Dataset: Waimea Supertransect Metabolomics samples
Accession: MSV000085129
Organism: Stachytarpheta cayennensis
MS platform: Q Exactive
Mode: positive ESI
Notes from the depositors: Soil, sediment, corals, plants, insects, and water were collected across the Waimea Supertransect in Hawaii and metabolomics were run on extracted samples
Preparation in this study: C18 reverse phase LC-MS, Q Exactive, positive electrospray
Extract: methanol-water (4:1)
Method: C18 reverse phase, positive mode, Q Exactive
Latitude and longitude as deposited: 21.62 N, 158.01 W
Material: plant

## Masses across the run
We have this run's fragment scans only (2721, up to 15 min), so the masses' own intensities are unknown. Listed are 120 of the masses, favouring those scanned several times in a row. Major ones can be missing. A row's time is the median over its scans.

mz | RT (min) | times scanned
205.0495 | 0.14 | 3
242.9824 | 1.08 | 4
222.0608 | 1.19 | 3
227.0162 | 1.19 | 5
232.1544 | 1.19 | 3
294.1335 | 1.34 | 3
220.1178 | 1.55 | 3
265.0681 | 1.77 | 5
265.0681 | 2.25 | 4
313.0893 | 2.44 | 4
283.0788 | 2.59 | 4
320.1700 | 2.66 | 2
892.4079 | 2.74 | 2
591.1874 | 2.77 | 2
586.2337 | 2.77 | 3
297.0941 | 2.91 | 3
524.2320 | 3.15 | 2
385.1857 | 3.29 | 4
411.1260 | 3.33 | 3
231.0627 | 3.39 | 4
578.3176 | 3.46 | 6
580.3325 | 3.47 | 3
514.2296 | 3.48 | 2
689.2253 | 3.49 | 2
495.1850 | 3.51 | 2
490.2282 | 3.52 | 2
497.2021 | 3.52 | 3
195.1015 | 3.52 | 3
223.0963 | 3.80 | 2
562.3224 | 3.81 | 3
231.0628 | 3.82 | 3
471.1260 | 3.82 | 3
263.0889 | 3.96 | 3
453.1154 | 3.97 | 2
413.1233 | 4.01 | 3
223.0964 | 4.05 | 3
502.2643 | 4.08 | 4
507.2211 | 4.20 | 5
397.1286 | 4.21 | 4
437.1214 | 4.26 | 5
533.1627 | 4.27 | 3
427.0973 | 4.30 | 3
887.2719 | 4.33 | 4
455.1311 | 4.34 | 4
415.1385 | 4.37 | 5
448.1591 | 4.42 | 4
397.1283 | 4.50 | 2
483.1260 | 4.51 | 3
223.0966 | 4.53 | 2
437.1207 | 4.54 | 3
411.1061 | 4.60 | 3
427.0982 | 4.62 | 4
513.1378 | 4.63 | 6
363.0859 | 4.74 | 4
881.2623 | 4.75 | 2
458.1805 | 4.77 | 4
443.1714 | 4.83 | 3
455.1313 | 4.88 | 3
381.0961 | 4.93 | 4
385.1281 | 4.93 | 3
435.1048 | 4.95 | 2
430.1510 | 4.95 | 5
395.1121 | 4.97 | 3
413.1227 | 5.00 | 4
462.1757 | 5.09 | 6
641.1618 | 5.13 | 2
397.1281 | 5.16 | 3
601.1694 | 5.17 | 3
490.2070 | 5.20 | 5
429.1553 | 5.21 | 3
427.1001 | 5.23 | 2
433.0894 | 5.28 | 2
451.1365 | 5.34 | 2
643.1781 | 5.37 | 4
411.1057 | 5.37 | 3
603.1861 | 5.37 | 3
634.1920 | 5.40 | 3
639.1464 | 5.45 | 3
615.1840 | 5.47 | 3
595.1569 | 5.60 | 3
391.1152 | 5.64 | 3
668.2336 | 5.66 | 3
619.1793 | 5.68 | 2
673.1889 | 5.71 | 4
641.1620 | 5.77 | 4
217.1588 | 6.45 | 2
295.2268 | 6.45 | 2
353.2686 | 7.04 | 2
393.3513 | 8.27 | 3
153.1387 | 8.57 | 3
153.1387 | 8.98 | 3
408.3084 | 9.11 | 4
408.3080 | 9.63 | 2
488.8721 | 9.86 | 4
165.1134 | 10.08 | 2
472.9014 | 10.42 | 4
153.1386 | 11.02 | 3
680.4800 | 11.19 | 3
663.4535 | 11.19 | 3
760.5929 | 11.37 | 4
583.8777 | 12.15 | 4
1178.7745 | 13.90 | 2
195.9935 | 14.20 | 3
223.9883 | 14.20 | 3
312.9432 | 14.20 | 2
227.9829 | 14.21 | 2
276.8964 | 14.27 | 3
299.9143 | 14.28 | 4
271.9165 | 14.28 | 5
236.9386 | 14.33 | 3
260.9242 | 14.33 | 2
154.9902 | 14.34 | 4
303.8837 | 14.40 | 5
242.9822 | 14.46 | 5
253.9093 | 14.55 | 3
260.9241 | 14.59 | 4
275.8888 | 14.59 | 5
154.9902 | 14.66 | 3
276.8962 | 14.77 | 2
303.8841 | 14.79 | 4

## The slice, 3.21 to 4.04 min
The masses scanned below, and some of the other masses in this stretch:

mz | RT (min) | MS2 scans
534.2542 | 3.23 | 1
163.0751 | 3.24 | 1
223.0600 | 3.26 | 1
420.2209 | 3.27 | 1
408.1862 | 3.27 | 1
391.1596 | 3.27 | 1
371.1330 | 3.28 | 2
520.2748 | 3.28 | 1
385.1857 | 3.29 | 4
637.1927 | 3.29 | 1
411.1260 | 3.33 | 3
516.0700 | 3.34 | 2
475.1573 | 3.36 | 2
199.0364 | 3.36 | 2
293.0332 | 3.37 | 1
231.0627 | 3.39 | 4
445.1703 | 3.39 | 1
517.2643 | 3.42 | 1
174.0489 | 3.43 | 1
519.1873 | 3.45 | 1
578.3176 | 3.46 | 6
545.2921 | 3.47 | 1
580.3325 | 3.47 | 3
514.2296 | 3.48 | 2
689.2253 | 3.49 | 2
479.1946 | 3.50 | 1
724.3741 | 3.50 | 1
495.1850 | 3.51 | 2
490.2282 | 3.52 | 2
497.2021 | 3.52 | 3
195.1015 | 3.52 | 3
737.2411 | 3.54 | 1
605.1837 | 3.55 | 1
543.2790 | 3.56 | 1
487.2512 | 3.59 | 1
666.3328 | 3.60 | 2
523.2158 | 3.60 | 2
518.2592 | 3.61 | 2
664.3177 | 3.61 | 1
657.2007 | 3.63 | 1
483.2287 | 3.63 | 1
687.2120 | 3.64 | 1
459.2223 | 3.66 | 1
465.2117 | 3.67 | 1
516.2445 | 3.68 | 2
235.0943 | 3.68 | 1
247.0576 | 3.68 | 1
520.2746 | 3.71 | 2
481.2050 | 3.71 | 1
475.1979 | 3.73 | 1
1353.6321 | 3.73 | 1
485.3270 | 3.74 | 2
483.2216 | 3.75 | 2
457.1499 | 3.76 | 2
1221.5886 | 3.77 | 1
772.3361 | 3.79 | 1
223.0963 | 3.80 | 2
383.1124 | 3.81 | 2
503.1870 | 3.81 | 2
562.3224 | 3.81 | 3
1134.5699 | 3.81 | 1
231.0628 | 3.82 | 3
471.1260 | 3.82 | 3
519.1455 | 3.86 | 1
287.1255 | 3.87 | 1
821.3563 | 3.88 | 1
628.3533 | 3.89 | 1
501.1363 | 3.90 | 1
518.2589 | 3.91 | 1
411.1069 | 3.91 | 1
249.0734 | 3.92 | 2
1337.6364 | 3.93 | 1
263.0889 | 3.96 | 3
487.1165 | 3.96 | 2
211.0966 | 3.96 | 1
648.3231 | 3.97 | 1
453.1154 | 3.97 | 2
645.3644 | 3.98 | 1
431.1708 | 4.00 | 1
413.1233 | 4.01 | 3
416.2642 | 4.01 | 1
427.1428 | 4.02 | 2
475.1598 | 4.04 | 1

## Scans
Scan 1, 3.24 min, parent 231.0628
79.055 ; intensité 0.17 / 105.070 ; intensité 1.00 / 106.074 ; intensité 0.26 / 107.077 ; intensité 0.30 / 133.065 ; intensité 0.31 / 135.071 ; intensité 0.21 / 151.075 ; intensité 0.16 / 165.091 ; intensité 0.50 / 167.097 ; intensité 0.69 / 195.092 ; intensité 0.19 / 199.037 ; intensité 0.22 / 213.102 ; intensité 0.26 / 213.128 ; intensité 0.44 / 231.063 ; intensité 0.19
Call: Ion formula probably C11H12NaO4+. A better scan would help confirm this. Much of the strong signal is not assigned to this ion.

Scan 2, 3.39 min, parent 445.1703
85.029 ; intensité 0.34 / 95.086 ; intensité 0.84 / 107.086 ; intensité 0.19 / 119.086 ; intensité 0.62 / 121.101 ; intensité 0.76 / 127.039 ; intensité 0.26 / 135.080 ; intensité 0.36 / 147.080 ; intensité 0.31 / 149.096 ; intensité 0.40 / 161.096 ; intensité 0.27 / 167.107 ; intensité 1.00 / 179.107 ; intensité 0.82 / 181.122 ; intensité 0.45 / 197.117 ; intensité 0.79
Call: Ion C20H29O11+, likely [M+H]+ of C20H28O11; structure open. Estimated probability 0.91.
Peaks:
  197.117 = C11H17O3+
  181.122 = C11H17O2+
  179.107 = C11H15O2+
  167.107 = C10H15O2+
  161.096 = C11H13O+
  149.096 = C10H13O+
  147.080 = C10H11O+
  135.080 = C9H11O+
  127.039 = C6H7O3+
  121.101 = C9H13+
  119.086 = C9H11+
  107.086 = C8H11+
  95.086 = C7H11+
  85.029 = C4H5O2+

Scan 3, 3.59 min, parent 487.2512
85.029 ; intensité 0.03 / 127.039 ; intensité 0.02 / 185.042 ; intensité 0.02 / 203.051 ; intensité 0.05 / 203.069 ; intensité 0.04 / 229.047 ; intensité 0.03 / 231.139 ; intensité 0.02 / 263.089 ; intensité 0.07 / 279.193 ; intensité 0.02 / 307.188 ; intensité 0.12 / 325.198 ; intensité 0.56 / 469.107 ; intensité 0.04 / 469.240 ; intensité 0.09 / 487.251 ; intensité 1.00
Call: Ion C22H40NaO10+, likely [M+Na]+ of C22H40O10; structure open. Estimated probability 0.97.
Peaks:
  487.251 = precursor
  325.198 = C16H30NaO5+ (loss of C6H10O5)
  307.188 = C16H28NaO4+ (loss of C6H12O6)
  127.039 = C6H7O3+
  85.029 = C4H5O2+

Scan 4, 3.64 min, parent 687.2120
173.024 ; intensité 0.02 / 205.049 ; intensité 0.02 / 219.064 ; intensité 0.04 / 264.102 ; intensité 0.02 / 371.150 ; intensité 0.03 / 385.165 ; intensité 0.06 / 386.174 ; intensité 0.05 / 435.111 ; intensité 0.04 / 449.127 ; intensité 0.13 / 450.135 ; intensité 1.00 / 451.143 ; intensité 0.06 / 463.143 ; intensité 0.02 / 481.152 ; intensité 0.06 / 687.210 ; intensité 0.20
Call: Level 4: C33H28F2N8O7 | [M+H]+.

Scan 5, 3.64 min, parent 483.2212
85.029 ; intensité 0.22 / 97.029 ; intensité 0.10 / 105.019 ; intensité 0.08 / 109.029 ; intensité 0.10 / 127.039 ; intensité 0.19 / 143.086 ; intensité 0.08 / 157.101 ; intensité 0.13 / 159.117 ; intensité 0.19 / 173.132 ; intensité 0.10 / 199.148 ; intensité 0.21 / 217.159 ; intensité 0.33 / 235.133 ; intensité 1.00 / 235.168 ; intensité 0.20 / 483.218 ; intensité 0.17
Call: Losses from the precursor: C12H20O10 to 159.117. Fragments with one fitting formula: 159.117 C12H15+, 157.101 C12H13+, 143.086 C11H11+, 127.039 C6H7O3+, 109.029 C6H5O2+, 105.019 C3H5O4+, 97.029 C5H5O2+, 85.029 C4H5O2+.

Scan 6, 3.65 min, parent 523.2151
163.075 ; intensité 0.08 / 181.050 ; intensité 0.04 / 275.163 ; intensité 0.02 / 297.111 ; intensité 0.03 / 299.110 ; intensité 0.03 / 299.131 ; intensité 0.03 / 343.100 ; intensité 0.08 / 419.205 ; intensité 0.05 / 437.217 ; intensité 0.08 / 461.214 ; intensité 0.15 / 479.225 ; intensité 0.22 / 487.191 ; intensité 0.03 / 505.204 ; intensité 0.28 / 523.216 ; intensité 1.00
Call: Ion formula probably C24H36NaO11+. Estimated probability 0.70.
Peaks:
  523.216 = precursor
  505.204 = C24H34NaO10+ (loss of H2O)
  479.225 = C23H36NaO9+ (loss of CO2)
  461.214 = C23H34NaO8+ (loss of CH2O3)
  419.205 = C21H32NaO7+ (loss of C3H4O4)
  343.100 = C13H20NaO9+ (loss of C11H16O2)
  299.110 = C12H20NaO7+
  275.163 = C15H24NaO3+
  181.050 = C9H9O4+
  163.075 = C10H11O2+

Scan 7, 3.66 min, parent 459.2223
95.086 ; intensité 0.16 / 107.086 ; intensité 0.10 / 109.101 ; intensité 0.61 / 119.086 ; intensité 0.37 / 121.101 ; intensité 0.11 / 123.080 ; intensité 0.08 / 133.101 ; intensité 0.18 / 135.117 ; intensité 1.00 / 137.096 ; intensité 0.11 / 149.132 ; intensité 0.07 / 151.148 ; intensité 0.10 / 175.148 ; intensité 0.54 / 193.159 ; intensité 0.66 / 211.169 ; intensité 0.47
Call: [M+H]+ of C22H34O10; a weak lead is CC1=CC(=O)CC(C)(C)C1CCC(C)OC1OC(COC(=O)CC(=O)O)C(O)C(O)C1O or something close to it. Estimated probability 0.69.
Peaks:
  211.169 = C13H23O2+
  193.159 = C13H21O+
  175.148 = C13H19+
  151.148 = C11H19+
  149.132 = C11H17+
  137.096 = C9H13O+
  135.117 = C10H15+
  133.101 = C10H13+
  123.080 = C8H11O+
  121.101 = C9H13+
  119.086 = C9H11+
  109.101 = C8H13+
  107.086 = C8H11+
  95.086 = C7H11+

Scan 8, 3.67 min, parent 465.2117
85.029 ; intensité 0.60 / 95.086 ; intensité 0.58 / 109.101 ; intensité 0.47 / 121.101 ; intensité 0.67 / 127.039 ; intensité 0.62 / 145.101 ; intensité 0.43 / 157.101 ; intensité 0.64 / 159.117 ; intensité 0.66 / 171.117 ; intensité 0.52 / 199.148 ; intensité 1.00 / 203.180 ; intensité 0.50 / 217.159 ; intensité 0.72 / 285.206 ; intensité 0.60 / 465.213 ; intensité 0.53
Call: Ion formula probably C24H33O9+. Another ion of the same compound would help confirm this. Estimated probability 0.78.
Peaks:
  465.213 = precursor
  285.206 = C16H29O4+ (loss of C8H4O5)
  217.159 = C15H21O+
  203.180 = C15H23+
  199.148 = C15H19+
  171.117 = C13H15+
  159.117 = C12H15+
  157.101 = C12H13+
  145.101 = C11H13+
  127.039 = C6H7O3+
  121.101 = C9H13+
  109.101 = C8H13+
  95.086 = C7H11+
  85.029 = C4H5O2+

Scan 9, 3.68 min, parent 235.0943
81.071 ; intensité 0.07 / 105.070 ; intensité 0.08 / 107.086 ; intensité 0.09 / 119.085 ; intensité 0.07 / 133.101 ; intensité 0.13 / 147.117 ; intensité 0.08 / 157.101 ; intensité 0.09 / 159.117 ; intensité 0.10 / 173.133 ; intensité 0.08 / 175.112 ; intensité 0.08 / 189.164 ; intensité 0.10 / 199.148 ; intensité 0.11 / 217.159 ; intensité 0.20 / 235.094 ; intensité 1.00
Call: Ion C11H16NaO4+, likely [M+Na]+ of C11H16O4; structure open.

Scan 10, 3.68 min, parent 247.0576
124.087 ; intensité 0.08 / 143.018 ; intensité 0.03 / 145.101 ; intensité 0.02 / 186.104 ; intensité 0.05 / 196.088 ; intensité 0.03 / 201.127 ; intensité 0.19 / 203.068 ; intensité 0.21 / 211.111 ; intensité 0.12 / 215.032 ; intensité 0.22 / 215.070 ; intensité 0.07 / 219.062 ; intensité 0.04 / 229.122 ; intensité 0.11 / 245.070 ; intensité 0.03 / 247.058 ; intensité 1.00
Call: Ion C11H12NaO5+, likely [M+Na]+ of C11H12O5; structure open.

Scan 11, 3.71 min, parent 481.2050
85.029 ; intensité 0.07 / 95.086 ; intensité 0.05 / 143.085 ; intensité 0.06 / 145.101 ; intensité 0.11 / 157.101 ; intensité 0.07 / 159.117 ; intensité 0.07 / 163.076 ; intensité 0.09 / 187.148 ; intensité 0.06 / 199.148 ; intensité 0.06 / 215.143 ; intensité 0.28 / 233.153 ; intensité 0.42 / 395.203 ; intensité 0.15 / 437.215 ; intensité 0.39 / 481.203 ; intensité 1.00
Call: Appears at about the same time as scan 7, and together they fit one molecule, C22H34O10, as [M+H]+ there and [M+Na]+ here. From this scan alone: Fragments with one fitting formula: 159.117 C12H15+, 157.101 C12H13+, 145.101 C11H13+, 143.085 C11H11+, 95.086 C7H11+, 85.029 C4H5O2+.

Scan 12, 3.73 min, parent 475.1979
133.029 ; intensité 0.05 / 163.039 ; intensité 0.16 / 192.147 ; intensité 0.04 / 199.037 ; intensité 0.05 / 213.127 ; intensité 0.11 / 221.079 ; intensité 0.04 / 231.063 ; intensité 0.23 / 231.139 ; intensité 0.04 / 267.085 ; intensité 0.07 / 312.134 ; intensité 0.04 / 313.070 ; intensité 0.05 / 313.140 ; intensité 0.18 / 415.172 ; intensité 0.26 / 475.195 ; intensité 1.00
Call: Not annotated.

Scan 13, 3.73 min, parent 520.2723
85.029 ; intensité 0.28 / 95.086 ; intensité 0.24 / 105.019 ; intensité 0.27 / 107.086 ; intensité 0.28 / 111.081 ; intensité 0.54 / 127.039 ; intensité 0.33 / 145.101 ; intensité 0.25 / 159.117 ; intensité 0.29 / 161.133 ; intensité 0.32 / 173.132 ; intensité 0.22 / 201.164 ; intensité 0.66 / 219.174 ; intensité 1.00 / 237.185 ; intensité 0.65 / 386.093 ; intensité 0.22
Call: Formula candidates: C28H42NO6S+, score 0.55; C22H43NNaO11+, score 0.09. Under C28H42NO6S+: assigned product ions: 237.185 C15H25O2+, 219.174 C15H23O+, 201.164 C15H21+, 173.132 C13H17+, 161.133 C12H17+, 159.117 C12H15+, 145.101 C11H13+, 127.039 C6H7O3+, 111.081 C7H11O+, 107.086 C8H11+, 105.019 C3H5O4+, 95.086 C7H11+, 85.029 C4H5O2+.

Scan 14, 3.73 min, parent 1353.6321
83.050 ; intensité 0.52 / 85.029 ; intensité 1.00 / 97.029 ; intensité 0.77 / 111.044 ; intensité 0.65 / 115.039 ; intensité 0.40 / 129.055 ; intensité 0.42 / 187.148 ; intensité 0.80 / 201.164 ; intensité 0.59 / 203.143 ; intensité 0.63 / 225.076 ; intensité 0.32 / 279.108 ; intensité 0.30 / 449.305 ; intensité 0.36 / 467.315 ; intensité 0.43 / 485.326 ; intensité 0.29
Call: Ion formula probably C63H101O31+. Estimated probability 0.86.
Peaks:
  485.326 = C30H45O5+
  467.315 = C30H43O4+
  449.305 = C30H41O3+
  279.108 = C11H19O8+
  225.076 = C11H13O5+
  203.143 = C14H19O+
  201.164 = C15H21+
  187.148 = C14H19+
  129.055 = C6H9O3+
  115.039 = C5H7O3+
  111.044 = C6H7O2+
  97.029 = C5H5O2+
  85.029 = C4H5O2+
  83.050 = C5H7O+

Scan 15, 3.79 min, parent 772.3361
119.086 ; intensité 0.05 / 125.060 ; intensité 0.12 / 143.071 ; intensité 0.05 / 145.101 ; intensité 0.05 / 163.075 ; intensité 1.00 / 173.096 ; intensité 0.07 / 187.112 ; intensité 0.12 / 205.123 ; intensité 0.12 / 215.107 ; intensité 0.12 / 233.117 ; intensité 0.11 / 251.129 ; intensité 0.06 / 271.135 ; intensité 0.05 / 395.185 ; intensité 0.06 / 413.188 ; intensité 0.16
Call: Fragments with one fitting formula: 143.071 C7H11O3+, 125.060 C7H9O2+.

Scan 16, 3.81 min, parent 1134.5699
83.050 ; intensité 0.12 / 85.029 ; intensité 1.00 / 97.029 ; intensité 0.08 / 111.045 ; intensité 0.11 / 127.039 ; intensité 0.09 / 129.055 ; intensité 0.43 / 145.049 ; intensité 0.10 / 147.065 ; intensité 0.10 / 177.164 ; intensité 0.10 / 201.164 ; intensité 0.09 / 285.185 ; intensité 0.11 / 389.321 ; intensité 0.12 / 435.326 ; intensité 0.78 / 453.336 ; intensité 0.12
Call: Ion C54H88NO24+, likely [M+NH4]+ of C54H84O24; structure open. Estimated probability 0.87.
Peaks:
  453.336 = C30H45O3+
  435.326 = C30H43O2+
  389.321 = C29H41+
  285.185 = C19H25O2+
  201.164 = C15H21+
  177.164 = C13H21+
  147.065 = C6H11O4+
  145.049 = C6H9O4+
  129.055 = C6H9O3+
  127.039 = C6H7O3+
  111.045 = C6H7O2+
  97.029 = C5H5O2+
  85.029 = C4H5O2+
  83.050 = C5H7O+

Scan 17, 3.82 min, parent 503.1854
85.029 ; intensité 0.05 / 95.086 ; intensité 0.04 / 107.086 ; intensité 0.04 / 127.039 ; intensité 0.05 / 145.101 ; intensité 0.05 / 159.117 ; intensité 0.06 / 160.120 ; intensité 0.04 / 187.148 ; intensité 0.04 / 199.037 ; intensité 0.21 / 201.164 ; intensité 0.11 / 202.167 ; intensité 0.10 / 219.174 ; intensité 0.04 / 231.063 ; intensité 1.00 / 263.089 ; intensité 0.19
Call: Fragments with one fitting formula: 159.117 C12H15+, 145.101 C11H13+, 85.029 C4H5O2+.

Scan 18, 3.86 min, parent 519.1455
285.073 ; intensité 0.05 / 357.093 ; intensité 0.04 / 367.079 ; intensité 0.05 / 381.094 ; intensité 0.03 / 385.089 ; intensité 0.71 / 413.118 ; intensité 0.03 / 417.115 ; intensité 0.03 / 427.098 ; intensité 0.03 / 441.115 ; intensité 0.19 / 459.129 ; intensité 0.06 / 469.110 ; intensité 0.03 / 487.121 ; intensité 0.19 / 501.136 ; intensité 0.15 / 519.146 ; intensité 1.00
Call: Ion C23H28NaO12+, likely [M+Na]+ of C23H28O12; structure open. Estimated probability 0.85.
Peaks:
  519.146 = precursor
  487.121 = C22H24NaO11+ (loss of CH4O)
  417.115 = C19H22NaO9+ (loss of C4H6O3)
  385.089 = C18H18NaO8+ (loss of C5H10O4)
  367.079 = C18H16NaO7+ (loss of C5H12O5)
  285.073 = C14H14NaO5+

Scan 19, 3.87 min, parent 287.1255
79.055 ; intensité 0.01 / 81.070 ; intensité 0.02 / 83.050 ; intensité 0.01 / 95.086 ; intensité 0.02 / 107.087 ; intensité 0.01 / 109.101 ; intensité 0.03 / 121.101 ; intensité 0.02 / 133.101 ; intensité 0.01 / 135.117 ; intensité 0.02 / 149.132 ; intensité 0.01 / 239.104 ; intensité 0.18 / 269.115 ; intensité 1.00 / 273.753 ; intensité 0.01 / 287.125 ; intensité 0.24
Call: Ion C15H20NaO4+, likely [M+Na]+ of C15H20O4; structure open. Estimated probability 0.96.
Peaks:
  287.125 = precursor
  269.115 = C15H18NaO3+ (loss of H2O)
  239.104 = C14H16NaO2+ (loss of CH4O2)

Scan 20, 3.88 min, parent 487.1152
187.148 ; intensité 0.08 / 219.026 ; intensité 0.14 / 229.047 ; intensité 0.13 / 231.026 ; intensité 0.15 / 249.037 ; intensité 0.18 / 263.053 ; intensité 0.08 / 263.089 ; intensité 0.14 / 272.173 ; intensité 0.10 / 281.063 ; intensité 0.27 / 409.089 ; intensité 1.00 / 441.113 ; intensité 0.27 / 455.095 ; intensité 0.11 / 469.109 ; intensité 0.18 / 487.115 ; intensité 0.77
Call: No annotation.

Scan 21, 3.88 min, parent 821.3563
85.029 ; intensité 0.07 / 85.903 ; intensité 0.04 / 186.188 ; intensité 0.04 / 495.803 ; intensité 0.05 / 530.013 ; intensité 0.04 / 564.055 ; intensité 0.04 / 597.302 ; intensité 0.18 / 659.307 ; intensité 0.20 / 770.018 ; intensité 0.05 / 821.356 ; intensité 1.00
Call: Ion formula probably C39H58NaO17+.

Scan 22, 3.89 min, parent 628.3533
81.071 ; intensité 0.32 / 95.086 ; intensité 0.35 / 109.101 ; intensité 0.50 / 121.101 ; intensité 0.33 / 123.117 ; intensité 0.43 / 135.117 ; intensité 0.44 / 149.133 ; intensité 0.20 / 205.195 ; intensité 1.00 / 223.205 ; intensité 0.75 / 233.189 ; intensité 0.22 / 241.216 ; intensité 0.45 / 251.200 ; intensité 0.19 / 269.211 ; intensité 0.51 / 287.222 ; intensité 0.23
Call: Ion C28H54NO14+, likely [M+NH4]+ of C28H50O14; structure open. Estimated probability 0.94.
Peaks:
  287.222 = C16H31O4+
  269.211 = C16H29O3+
  251.200 = C16H27O2+
  241.216 = C15H29O2+
  223.205 = C15H27O+
  205.195 = C15H25+
  149.133 = C11H17+
  135.117 = C10H15+
  123.117 = C9H15+
  121.101 = C9H13+
  109.101 = C8H13+
  95.086 = C7H11+
  81.071 = C6H9+
Ranked candidates for C28H50O14 [M+NH4]+:
  O=C(CCCCCCCCCCCCCCC(=O)OC1OC(CO)C(O)C(O)C1O)OC1OC(CO)C(O)C(O)C1O (in silico), p=0.09
  O=C(O)CCCCCCCCCCCCCCC(=O)OC1OC(CO)C(O)C(O)C1OC1OC(CO)C(O)C(O)C1O (in silico), p=0.03
  something else, p=0.88

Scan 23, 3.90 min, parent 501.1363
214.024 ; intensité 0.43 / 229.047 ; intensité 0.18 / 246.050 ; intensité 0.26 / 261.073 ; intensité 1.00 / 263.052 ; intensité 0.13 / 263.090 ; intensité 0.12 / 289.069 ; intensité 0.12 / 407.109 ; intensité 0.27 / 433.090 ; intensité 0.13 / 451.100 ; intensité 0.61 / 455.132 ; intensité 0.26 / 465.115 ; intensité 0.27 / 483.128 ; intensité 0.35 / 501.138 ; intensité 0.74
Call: The ion is C23H26NaO11+. Another ion of the same compound would help confirm this. Estimated probability 0.94.
Peaks:
  501.138 = precursor
  483.128 = C23H24NaO10+ (loss of H2O)
  455.132 = C22H24NaO9+ (loss of CH2O2)
  289.069 = C13H14NaO6+
  263.090 = C12H16NaO5+
  261.073 = C12H14NaO5+
  246.050 = C11H11NaO5+•
  229.047 = C11H10NaO4+
  214.024 = C10H7NaO4+•

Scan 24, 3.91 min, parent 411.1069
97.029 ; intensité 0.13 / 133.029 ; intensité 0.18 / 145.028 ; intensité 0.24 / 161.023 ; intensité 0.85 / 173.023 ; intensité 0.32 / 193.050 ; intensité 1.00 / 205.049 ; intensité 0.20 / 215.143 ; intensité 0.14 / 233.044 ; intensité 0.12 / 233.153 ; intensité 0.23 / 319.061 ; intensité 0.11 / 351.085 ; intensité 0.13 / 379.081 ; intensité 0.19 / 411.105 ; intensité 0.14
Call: Ion C22H19O8+, likely [M+H]+ of C22H18O8; structure open. Estimated probability 0.81.
Peaks:
  411.105 = precursor
  379.081 = C21H15O7+ (loss of CH4O)
  319.061 = C19H11O5+ (loss of C3H8O3)
  233.044 = C12H9O5+ (loss of C10H10O3)
  205.049 = C11H9O4+
  193.050 = C10H9O4+
  161.023 = C9H5O3+
  145.028 = C9H5O2+
  133.029 = C8H5O2+
  97.029 = C5H5O2+

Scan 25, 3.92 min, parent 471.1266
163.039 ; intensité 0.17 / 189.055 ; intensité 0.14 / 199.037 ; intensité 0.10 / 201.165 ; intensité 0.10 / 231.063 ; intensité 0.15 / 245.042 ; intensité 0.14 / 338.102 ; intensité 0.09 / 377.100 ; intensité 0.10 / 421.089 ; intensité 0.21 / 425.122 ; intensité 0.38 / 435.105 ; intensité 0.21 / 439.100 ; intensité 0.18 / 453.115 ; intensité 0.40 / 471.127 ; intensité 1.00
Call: Reads as metal adduct ion. Estimated probability 0.53.

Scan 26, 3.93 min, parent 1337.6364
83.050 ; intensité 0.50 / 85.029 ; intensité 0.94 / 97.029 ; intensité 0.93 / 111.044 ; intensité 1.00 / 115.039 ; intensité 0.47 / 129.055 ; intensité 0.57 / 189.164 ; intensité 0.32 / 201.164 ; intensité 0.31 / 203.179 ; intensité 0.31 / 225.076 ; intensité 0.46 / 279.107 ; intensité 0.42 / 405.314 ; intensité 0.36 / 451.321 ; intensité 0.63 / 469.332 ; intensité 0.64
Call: The ion is C63H101O30+. Estimated probability 0.99.
Peaks:
  469.332 = C30H45O4+
  451.321 = C30H43O3+
  279.107 = C11H19O8+
  225.076 = C11H13O5+
  201.164 = C15H21+
  189.164 = C14H21+
  129.055 = C6H9O3+
  115.039 = C5H7O3+
  111.044 = C6H7O2+
  97.029 = C5H5O2+
  85.029 = C4H5O2+
  83.050 = C5H7O+

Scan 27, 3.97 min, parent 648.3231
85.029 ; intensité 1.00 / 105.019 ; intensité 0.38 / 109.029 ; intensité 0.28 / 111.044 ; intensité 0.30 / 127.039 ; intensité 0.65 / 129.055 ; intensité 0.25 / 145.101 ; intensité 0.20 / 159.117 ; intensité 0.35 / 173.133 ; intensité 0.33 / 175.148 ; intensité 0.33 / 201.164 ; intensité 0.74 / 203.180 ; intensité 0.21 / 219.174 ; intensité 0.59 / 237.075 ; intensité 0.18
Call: Ion formula probably C30H50NO14+. Another ion of the same compound would help confirm this. Estimated probability 0.79.
Peaks:
  237.075 = C12H13O5+
  219.174 = C15H23O+
  203.180 = C15H23+
  201.164 = C15H21+
  175.148 = C13H19+
  173.133 = C13H17+
  159.117 = C12H15+
  145.101 = C11H13+
  129.055 = C6H9O3+
  127.039 = C6H7O3+
  111.044 = C6H7O2+
  109.029 = C6H5O2+
  105.019 = C3H5O4+
  85.029 = C4H5O2+

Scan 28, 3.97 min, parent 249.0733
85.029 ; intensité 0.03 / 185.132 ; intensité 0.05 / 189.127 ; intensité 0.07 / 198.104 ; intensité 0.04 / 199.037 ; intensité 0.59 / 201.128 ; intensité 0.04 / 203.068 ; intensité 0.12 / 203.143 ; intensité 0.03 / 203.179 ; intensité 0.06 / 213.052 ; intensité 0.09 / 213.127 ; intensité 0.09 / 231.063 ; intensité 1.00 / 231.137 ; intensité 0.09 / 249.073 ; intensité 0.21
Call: [M+Na]+ of C11H14O5; best candidate, uncertain: Genipin, COC(=O)C1=COC(O)C2C(CO)=CCC12. Estimated probability 0.56. Likely class: Prenol lipids.
Peaks:
  249.073 = precursor
  231.063 = C11H12NaO4+ (loss of H2O)
  203.068 = C10H12NaO3+ (loss of CH2O2)
Ranked candidates for C11H14O5 [M+Na]+:
  Genipin, COC(=O)C1=COC(O)C2C(CO)=CCC12, p=0.56
  COC(=O)C1=C2CCC(C)=C2C(O)OC1O, p=0.07
  something else, p=0.37

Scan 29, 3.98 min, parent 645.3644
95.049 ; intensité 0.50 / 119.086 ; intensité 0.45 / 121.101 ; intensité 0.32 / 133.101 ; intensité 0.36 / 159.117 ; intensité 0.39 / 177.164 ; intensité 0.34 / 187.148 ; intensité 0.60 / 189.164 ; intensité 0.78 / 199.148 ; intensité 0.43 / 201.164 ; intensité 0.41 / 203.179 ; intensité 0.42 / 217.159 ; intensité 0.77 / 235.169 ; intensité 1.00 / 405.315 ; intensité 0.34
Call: [M+H-H2O]+ of C36H54O11; a weak lead is CC1(C)CCC2(C(=O)O)CCC3(C)C(=CCC4C5(C)CC(O)C(OC6OC(C(=O)O)C(O)C(O)C6O)C(C)(C=O)C5CCC43C)C2C1 or something close to it. Estimated probability 0.68.
Peaks:
  405.315 = C29H41O+
  235.169 = C15H23O2+
  217.159 = C15H21O+
  203.179 = C15H23+
  201.164 = C15H21+
  199.148 = C15H19+
  189.164 = C14H21+
  187.148 = C14H19+
  177.164 = C13H21+
  159.117 = C12H15+
  133.101 = C10H13+
  121.101 = C9H13+
  119.086 = C9H11+
  95.049 = C6H7O+

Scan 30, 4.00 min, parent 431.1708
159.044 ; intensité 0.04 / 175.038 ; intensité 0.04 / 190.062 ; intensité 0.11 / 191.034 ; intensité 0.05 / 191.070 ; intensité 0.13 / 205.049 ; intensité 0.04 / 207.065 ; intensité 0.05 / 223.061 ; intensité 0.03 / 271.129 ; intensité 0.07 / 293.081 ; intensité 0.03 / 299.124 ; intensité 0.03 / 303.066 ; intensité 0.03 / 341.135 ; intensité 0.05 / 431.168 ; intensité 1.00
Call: Likely calcium adduct ion: CaC17H31N2O8+. Estimated probability 0.57.

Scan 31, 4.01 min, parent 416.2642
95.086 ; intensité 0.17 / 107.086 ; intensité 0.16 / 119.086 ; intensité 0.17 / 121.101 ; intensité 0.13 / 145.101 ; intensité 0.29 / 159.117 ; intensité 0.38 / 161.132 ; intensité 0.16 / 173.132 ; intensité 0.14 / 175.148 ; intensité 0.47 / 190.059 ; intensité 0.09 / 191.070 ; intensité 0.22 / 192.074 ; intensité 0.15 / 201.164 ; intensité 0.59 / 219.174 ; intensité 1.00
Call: Ion C21H38NO7+, likely [M+NH4]+ of C21H34O7; structure open. Estimated probability 0.94.
Peaks:
  219.174 = C15H23O+ (loss of C6H15NO6)
  201.164 = C15H21+
  191.070 = C11H11O3+
  175.148 = C13H19+
  173.132 = C13H17+
  161.132 = C12H17+
  159.117 = C12H15+
  145.101 = C11H13+
  121.101 = C9H13+
  119.086 = C9H11+
  107.086 = C8H11+
  95.086 = C7H11+

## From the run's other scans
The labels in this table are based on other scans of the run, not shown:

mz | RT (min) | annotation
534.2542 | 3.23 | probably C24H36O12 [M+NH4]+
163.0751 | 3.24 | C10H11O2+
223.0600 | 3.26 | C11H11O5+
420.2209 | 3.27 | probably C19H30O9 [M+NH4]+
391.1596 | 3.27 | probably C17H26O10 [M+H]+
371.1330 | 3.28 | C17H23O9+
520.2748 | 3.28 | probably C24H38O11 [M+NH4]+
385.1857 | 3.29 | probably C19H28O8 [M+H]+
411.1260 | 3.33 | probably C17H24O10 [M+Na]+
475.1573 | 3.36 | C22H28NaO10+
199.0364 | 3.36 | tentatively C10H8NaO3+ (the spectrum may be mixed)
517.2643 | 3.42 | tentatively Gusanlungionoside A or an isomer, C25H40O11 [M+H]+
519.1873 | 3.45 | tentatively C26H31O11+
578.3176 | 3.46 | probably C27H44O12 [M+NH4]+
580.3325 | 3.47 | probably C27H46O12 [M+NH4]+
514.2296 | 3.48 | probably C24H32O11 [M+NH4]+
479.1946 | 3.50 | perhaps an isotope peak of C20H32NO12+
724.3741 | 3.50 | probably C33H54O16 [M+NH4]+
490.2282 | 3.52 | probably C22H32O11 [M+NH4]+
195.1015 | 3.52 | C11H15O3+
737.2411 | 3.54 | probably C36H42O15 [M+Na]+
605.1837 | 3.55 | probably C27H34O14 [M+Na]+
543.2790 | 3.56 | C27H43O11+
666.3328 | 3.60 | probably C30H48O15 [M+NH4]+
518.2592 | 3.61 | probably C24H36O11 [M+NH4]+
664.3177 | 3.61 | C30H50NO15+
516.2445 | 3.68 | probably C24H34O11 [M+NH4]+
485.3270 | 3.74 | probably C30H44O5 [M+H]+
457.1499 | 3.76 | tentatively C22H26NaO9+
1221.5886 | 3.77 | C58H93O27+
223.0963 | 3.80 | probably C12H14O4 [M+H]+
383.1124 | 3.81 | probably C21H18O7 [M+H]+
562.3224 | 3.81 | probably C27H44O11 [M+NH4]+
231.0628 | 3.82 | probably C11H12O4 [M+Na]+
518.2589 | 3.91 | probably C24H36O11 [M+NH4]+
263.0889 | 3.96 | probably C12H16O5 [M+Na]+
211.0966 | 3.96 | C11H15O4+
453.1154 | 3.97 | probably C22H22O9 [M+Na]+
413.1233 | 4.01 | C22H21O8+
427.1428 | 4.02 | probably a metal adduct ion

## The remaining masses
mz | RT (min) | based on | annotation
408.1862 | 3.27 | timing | probably [M+NH4]+ of the molecule that gives 391.1596 (C17H26O10)
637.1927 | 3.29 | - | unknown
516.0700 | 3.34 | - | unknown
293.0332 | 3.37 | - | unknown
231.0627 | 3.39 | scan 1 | tentatively C11H12NaO4+ (the spectrum may be mixed)
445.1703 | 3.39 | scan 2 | probably C20H28O11 [M+H]+
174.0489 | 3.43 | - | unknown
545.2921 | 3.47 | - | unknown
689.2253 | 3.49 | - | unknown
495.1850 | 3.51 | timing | probably [M+Na]+ of the molecule that gives 490.2282 (C22H32O11)
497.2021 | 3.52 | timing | probably [M+H]+ of the molecule that gives 514.2296 (C24H32O11)
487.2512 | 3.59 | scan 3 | probably C22H40O10 [M+Na]+
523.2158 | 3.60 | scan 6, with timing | probably [M+Na]+ of the molecule that gives 518.2592 (C24H36O11)
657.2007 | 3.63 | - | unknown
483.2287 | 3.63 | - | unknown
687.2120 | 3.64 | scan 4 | probably C33H28F2N8O7 [M+H]+
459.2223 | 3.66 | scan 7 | tentatively CC1=CC(=O)CC(C)(C)C1CCC(C)OC1OC(COC(=O)CC(=O)O)C(O)C(O)C1O or an isomer, C22H34O10 [M+H]+
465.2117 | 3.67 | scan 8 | tentatively C24H33O9+
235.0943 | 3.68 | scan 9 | probably C11H16O4 [M+Na]+
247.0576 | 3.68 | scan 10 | probably C11H12O5 [M+Na]+
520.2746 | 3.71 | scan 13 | unknown
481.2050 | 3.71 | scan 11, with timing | probably [M+Na]+ of the molecule that gives 459.2223 (C22H34O10)
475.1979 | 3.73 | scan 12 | unknown
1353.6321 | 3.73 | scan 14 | tentatively C63H101O31+
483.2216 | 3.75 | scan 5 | unknown
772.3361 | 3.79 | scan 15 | unknown
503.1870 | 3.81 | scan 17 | unknown
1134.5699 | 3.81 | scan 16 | probably C54H84O24 [M+NH4]+
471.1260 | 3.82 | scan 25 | probably a metal adduct ion
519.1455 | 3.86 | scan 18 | probably C23H28O12 [M+Na]+
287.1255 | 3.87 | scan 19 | probably C15H20O4 [M+Na]+
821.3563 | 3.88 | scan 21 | tentatively C39H58NaO17+
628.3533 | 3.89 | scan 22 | probably C28H50O14 [M+NH4]+
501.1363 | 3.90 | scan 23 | probably C23H26NaO11+
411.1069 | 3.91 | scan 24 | probably C22H18O8 [M+H]+
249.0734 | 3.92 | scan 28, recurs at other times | tentatively Genipin, C11H14O5 [M+Na]+ (perhaps background, or a peak's tail)
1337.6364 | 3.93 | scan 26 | C63H101O30+
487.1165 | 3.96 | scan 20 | unknown
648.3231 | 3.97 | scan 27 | tentatively C30H50NO14+
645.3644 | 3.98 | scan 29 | tentatively CC1(C)CCC2(C(=O)O)CCC3(C)C(=CCC4C5(C)CC(O)C(OC6OC(C(=O)O)C(O)C(O)C6O)C(C)(C=O)C5CCC43C)C2C1 or an isomer, C36H54O11 [M+H-H2O]+
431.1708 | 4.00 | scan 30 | probably a calcium adduct ion
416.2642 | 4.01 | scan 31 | probably C21H34O7 [M+NH4]+
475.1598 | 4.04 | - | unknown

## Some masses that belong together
- At 3.27 min, 2 masses probably come from one molecule, C17H26O10: 391.1596 [M+H]+ and 408.1862 [M+NH4]+.
- At 3.48 min, 2 masses probably come from one molecule, C24H32O11: 514.2296 [M+NH4]+ and 497.2021 [M+H]+.
- At 3.52 min, 2 masses probably come from one molecule, C22H32O11: 490.2282 [M+NH4]+ and 495.1850 [M+Na]+.
- At 3.61 min, 2 masses probably come from one molecule, C24H36O11: 518.2592 [M+NH4]+ and 523.2158 [M+Na]+.
- At 3.66 min, 2 masses probably come from one molecule, tentatively CC1=CC(=O)CC(C)(C)C1CCC(C)OC1OC(COC(=O)CC(=O)O)C(O)C(O)C1O or an isomer (C22H34O10): 459.2223 [M+H]+ and 481.2050 [M+Na]+.